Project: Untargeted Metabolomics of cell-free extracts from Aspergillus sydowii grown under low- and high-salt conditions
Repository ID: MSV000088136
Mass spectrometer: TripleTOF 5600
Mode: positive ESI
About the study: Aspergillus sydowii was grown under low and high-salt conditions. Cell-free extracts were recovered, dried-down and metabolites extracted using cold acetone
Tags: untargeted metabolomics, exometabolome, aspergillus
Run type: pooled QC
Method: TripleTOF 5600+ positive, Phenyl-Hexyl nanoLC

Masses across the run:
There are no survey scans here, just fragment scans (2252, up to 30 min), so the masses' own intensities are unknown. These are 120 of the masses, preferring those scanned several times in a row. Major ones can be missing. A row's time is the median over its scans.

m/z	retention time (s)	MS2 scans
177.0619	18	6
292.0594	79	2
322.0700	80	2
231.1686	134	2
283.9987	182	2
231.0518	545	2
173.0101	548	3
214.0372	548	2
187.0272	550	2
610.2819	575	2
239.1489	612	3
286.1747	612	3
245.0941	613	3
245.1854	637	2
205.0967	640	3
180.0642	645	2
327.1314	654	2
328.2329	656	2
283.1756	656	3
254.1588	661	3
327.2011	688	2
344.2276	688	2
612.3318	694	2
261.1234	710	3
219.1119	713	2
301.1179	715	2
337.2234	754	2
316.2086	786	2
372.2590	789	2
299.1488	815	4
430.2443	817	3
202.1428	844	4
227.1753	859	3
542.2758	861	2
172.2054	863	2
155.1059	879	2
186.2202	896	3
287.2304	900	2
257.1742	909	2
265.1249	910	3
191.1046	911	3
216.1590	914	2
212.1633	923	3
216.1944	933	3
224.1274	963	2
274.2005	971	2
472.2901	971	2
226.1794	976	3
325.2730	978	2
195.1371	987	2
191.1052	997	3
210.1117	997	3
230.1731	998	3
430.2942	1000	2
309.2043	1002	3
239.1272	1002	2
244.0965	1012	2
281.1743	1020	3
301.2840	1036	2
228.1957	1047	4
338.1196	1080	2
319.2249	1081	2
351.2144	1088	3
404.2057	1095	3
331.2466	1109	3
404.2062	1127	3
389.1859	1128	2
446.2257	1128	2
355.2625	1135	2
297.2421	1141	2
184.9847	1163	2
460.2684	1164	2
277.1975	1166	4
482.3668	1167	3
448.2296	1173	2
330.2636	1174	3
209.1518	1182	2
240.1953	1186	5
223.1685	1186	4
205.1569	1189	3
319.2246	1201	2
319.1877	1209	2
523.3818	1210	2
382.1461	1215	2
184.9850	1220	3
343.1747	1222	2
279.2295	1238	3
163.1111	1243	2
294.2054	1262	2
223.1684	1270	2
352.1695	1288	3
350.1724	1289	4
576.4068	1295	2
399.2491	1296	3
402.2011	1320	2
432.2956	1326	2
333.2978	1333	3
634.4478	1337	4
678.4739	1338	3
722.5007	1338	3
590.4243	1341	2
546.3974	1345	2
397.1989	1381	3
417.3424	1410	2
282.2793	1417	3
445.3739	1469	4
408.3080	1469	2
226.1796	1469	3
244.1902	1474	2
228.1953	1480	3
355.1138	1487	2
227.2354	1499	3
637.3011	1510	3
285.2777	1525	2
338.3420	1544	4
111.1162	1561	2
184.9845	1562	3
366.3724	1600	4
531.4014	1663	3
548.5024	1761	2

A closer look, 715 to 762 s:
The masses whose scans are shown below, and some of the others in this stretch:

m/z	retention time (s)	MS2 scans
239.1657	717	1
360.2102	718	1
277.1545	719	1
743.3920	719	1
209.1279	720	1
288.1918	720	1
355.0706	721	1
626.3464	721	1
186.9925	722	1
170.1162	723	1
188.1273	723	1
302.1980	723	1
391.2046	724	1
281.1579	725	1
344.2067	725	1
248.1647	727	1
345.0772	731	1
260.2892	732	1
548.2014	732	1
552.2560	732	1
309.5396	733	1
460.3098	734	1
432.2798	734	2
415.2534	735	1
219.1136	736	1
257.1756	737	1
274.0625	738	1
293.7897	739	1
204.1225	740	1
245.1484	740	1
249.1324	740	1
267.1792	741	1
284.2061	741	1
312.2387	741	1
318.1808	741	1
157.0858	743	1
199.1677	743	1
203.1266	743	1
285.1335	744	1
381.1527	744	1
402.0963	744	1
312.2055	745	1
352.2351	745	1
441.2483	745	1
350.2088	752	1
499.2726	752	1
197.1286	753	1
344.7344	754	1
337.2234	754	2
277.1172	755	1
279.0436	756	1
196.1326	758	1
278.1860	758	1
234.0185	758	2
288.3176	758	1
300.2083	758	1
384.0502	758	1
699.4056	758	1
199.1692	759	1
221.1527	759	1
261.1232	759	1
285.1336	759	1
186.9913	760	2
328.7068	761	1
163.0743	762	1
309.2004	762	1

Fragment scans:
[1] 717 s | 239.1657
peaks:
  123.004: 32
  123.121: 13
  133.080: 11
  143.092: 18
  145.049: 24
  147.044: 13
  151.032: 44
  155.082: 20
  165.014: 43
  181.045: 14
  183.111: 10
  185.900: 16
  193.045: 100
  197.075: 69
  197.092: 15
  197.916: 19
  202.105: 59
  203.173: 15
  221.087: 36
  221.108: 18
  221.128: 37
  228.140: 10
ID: Formula: undetermined. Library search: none.

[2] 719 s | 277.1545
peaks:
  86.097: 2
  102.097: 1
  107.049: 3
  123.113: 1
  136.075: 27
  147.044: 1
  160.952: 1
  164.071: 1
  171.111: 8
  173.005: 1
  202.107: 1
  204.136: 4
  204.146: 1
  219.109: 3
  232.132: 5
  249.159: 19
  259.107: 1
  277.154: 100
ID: Formula C15H20N2O3, ion [M+H]+. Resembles Cyclo(Tyr-Leu) (N1C(=O)C(CC(C)C)NC(=O)C1Cc1ccc(O)cc1) but not peak for peak; possibly an isomer. Belongs to Carboxylic acids and derivatives.
Annotated peaks: 86.097 = C5H12N+; 107.049 = C7H7O+; 136.075 = C8H10NO+; 232.132 = C14H18NO2+; 249.159 = C14H21N2O2+; 277.154 = precursor

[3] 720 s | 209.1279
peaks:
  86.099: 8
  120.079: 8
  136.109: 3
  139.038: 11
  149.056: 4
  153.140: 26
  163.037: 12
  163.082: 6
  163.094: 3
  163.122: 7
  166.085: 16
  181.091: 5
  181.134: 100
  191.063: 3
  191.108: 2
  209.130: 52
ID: Ion formula probably C11H17N2O2+.
Annotated peaks: 153.140 = C9H17N2+; 163.122 = C10H15N2+; 181.134 = C10H17N2O+; 209.130 = precursor

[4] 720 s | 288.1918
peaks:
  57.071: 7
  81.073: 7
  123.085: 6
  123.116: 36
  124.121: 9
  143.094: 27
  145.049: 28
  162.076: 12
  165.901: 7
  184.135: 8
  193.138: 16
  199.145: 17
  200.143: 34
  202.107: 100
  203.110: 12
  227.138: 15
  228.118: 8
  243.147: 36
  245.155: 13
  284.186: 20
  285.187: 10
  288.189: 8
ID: Low-mass fragments fit 57.071 C4H9+. Ranked ion formulas (unconfirmed): C13H26N3O4+, score 0.18. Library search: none.

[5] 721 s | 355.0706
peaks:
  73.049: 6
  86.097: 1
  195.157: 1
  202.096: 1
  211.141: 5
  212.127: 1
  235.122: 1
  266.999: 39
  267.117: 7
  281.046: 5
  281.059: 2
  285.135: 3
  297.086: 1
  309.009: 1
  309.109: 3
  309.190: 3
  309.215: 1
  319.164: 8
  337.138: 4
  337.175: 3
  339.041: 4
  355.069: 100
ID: Likely siloxane background ion. This scan alone may not settle the call.

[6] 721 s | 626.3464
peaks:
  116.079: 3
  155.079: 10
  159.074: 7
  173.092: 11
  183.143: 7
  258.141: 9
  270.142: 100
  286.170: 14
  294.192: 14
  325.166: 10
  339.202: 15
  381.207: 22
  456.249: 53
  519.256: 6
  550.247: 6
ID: Ion formula probably C28H48N7O9+. This scan alone may not settle the call.
Annotated peaks: 173.092 = C7H13N2O3+; 258.141 = C6H20N5O6+; 270.142 = C7H20N5O6+; 286.170 = C8H24N5O6+; 381.207 = C13H29N6O7+

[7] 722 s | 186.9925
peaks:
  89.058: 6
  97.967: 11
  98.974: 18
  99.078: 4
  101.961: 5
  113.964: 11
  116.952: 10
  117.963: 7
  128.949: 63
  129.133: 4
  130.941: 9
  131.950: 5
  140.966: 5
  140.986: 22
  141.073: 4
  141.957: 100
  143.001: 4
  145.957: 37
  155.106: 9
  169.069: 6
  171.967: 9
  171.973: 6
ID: Likely inorganic or metal-containing ion.

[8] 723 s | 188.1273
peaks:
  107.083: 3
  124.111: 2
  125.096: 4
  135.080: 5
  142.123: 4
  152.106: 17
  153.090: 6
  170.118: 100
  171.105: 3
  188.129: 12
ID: Ion C9H18NO3+, likely [M+H]+ of C9H17NO3; structure open. Likely class: Fatty Acyls.
Annotated peaks: 135.080 = C9H11O+; 152.106 = C9H14NO+; 153.090 = C9H13O2+; 170.118 = C9H16NO2+; 188.129 = precursor
Candidates for C9H17NO3 [M+H]+, with the chance of each: 0.28 8-amino-7-oxononanoic acid, CC(N)C(=O)CCCCCC(=O)O; 0.72 none of these

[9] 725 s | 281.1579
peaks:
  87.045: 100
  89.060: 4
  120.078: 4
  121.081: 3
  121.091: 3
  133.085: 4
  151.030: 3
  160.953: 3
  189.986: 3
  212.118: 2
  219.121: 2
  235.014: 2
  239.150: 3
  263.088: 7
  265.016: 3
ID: Ion C12H25O7+, likely [M+H]+ of C12H24O7; structure open.
Annotated peaks: 87.045 = C4H7O2+; 133.085 = C6H13O3+
Candidates for C12H24O7 [M+H]+, with the chance of each: 0.20 CC(=O)OCCOCCOCCOCCOCCO (in silico); 0.80 none of these

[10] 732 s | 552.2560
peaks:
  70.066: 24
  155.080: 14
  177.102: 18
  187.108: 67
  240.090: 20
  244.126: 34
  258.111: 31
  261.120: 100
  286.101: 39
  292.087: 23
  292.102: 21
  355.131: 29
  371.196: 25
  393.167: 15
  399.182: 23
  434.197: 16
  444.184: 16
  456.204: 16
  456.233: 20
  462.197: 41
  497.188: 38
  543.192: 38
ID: Low-mass fragments fit 70.066 C4H8N+. Commonly read as 70.066 (proline immonium), though other structures fit. Formula: undetermined. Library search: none.

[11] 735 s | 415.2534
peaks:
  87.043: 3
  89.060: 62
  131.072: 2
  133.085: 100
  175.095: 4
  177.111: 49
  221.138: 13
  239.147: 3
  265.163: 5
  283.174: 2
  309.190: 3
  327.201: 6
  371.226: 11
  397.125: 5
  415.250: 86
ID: Neutral formula C18H38O10 ([M+H]+); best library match Nonaethylene glycol, SMILES OCCOCCOCCOCCOCCOCCOCCOCCOCCO.
Annotated peaks: 87.043 = C4H7O2+; 89.060 = C4H9O2+ (*CCOCCO); 131.072 = C6H11O3+; 133.085 = C6H13O3+ (*CCOCCOCCO); 177.111 = C8H17O4+ (*CCOCCOCCOCCO); 221.138 = C10H21O5+ (*CCOCCOCCOCCOCCO); 265.163 = C12H25O6+ (*CCOCCOCCOCCOCCOCCO); 283.174 = C12H27O7+ (*OCCOCCOCCOCCOCCOCCO); 309.190 = C14H29O7+ (*CCOCCOCCOCCOCCOCCOCCO); 327.201 = C14H31O8+ (*OCCOCCOCCOCCOCCOCCOCCO); 371.226 = C16H35O9+; 415.250 = precursor

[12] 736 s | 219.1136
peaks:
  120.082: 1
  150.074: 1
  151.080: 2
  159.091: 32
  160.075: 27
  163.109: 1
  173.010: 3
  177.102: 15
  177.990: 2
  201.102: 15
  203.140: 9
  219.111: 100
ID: Tentatively N-Acetylserotonin, CC(=O)NCCc1c[nH]c2ccc(O)cc12 (C12H14N2O2, [M+H]+).
Annotated peaks: 159.091 = C10H11N2+; 160.075 = C10H10NO+; 177.102 = C10H13N2O+; 201.102 = C12H13N2O+; 219.111 = precursor
Candidates for C12H14N2O2 [M+H]+, with the chance of each: 0.54 N-Acetylserotonin, CC(=O)NCCc1c[nH]c2ccc(O)cc12; 0.46 none of these

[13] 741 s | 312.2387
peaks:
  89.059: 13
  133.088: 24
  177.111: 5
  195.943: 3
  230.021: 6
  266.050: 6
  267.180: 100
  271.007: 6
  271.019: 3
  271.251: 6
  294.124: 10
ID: Mass differences fit C2H7N to 267.180. Low-mass fragments fit 89.059 C4H9O2+. Formula: undetermined. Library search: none.

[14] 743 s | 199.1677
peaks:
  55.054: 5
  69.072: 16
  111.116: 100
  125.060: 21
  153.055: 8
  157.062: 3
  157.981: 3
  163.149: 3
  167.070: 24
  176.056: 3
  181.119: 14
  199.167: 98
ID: Low-mass fragments fit 111.116 C8H15+. Ranked ion formulas (unconfirmed): C12H23O2+, score 0.32. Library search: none.

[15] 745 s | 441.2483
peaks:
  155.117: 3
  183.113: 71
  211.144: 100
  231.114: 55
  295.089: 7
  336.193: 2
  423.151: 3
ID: Ranked ion formulas (unconfirmed): C24H33N4O4+, score 0.21. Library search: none.

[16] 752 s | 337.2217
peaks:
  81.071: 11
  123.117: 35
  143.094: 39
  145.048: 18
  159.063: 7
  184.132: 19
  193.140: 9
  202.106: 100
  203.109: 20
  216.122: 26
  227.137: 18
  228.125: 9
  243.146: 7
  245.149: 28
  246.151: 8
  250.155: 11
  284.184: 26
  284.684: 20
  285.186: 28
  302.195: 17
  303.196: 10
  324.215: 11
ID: Low-mass fragments fit 123.117 C9H15+, 81.071 C6H9+. Formula: undetermined. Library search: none.

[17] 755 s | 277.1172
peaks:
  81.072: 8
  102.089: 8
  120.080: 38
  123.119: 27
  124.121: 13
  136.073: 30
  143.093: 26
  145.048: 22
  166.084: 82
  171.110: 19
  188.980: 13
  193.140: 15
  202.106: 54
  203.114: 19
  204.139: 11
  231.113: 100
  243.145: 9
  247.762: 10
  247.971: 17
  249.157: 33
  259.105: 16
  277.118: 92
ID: Ion C14H17N2O4+, likely [M+H]+ of C14H16N2O4; structure open.

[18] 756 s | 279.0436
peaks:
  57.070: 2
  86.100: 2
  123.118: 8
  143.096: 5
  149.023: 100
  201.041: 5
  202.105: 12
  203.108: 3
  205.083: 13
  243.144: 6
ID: Ranked ion formulas (unconfirmed): C12H11N2O4S+, score 0.09. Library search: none.

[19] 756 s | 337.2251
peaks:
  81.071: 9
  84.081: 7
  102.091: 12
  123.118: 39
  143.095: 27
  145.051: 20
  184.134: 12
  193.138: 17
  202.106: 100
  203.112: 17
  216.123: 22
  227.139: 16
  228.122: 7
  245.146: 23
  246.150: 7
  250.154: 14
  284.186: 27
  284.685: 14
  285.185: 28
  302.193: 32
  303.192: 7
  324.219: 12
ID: Low-mass fragments fit 123.118 C9H15+, 84.081 C5H10N+, 81.071 C6H9+. Formula: undetermined. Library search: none.

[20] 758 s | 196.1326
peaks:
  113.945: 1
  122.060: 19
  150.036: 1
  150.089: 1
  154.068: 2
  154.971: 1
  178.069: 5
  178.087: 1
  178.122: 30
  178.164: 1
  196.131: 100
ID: The ion is C11H18NO2+.
Annotated peaks: 122.060 = C7H8NO+; 178.122 = C11H16NO+; 196.131 = precursor

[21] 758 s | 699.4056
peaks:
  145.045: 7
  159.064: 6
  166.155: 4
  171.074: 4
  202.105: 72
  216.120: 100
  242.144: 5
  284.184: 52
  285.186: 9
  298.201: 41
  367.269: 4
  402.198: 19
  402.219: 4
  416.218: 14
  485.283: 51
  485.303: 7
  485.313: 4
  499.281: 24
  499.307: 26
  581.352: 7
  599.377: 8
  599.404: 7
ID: Ranked ion formulas (unconfirmed): C42H53F2N4O3+, score 0.33. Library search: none.

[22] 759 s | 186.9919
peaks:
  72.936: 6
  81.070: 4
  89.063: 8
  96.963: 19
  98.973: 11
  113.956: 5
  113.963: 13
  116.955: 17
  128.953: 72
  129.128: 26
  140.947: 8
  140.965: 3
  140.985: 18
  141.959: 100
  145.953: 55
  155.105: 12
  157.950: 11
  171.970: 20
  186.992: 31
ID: Likely inorganic or metal-containing ion.

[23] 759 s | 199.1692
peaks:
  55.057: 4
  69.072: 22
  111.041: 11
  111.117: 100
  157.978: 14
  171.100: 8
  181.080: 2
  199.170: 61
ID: The ion is C12H23O2+. This scan alone may not settle the call.
Annotated peaks: 111.117 = C8H15+; 199.170 = precursor

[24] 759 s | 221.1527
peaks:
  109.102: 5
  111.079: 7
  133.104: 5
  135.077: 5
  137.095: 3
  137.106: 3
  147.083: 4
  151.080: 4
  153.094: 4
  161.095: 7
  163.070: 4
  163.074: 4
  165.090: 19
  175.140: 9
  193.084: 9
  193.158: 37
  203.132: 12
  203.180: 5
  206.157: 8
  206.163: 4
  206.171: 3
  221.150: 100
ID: Mass differences fit CO to 193.158, C4H8 to 165.090. Low-mass fragments fit 109.102 C8H13+. Formula: undetermined. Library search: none.

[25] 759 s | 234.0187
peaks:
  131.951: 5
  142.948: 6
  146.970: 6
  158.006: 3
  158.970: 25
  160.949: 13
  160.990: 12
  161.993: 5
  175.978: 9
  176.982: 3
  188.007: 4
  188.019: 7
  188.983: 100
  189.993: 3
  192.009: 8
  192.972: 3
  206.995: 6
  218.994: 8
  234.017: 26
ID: Likely inorganic or metal-containing ion.

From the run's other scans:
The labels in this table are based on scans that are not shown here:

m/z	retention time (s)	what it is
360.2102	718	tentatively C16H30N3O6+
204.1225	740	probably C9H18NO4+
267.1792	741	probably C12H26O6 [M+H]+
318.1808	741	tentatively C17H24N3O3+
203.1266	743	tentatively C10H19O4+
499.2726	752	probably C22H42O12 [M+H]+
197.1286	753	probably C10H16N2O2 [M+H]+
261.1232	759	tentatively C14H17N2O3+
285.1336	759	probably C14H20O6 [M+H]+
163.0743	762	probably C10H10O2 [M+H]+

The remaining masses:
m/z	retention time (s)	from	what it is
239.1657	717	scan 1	unassigned
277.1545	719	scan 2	tentatively Cyclo(Tyr-Leu) or an isomer, C15H20N2O3 [M+H]+
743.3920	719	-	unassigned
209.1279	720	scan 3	tentatively C11H17N2O2+
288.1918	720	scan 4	unassigned
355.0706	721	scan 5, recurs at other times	probably a siloxane background ion (perhaps background, or a peak's tail)
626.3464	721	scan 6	tentatively C28H48N7O9+
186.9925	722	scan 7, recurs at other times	probably an inorganic or metal-containing ion (perhaps background, or a peak's tail)
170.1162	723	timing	probably [M+H-H2O]+ of the molecule that gives 188.1273 (C9H17NO3)
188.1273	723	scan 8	probably C9H17NO3 [M+H]+
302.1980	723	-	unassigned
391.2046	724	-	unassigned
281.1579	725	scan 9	probably C12H24O7 [M+H]+
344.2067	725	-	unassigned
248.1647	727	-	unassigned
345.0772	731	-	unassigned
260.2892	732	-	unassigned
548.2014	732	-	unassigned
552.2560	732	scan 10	unassigned
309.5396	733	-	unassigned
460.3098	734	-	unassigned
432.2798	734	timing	probably [M+NH4]+ of the molecule that gives 415.2534 (putatively Nonaethylene glycol), usually a lab contaminant
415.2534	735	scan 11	putatively Nonaethylene glycol, C18H38O10 [M+H]+, usually a lab contaminant
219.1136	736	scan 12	tentatively N-Acetylserotonin, C12H14N2O2 [M+H]+
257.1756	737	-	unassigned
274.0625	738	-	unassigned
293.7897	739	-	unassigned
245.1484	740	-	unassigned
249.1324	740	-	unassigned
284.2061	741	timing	probably [M+NH4]+ of the molecule that gives 267.1792 (C12H26O6)
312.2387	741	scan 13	unassigned
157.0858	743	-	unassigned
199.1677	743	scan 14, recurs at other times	unassigned (perhaps background, or a peak's tail)
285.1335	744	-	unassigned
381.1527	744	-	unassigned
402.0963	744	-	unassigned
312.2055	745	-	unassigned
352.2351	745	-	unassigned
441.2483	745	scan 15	unassigned
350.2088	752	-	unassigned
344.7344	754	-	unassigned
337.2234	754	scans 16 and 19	unassigned
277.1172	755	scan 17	probably C14H16N2O4 [M+H]+
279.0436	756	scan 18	unassigned
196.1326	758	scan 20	C11H18NO2+
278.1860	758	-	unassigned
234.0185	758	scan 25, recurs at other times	probably an inorganic or metal-containing ion (perhaps background, or a peak's tail)
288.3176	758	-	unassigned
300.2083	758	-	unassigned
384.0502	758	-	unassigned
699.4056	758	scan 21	unassigned
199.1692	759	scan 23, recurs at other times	probably C12H23O2+ (perhaps background, or a peak's tail)
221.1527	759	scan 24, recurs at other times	unassigned (perhaps background, or a peak's tail)
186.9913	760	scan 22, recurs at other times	probably an inorganic or metal-containing ion (perhaps background, or a peak's tail)
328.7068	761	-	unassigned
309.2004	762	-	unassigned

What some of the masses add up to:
- At 723 s, 2 masses probably come from one molecule, C9H17NO3: 188.1273 [M+H]+ and 170.1162 [M+H-H2O]+.
- At 735 s, 2 masses probably come from one molecule, putatively Nonaethylene glycol (C18H38O10), usually a lab contaminant: 415.2534 [M+H]+ and 432.2798 [M+NH4]+.
- At 741 s, 2 masses probably come from one molecule, C12H26O6: 267.1792 [M+H]+ and 284.2061 [M+NH4]+.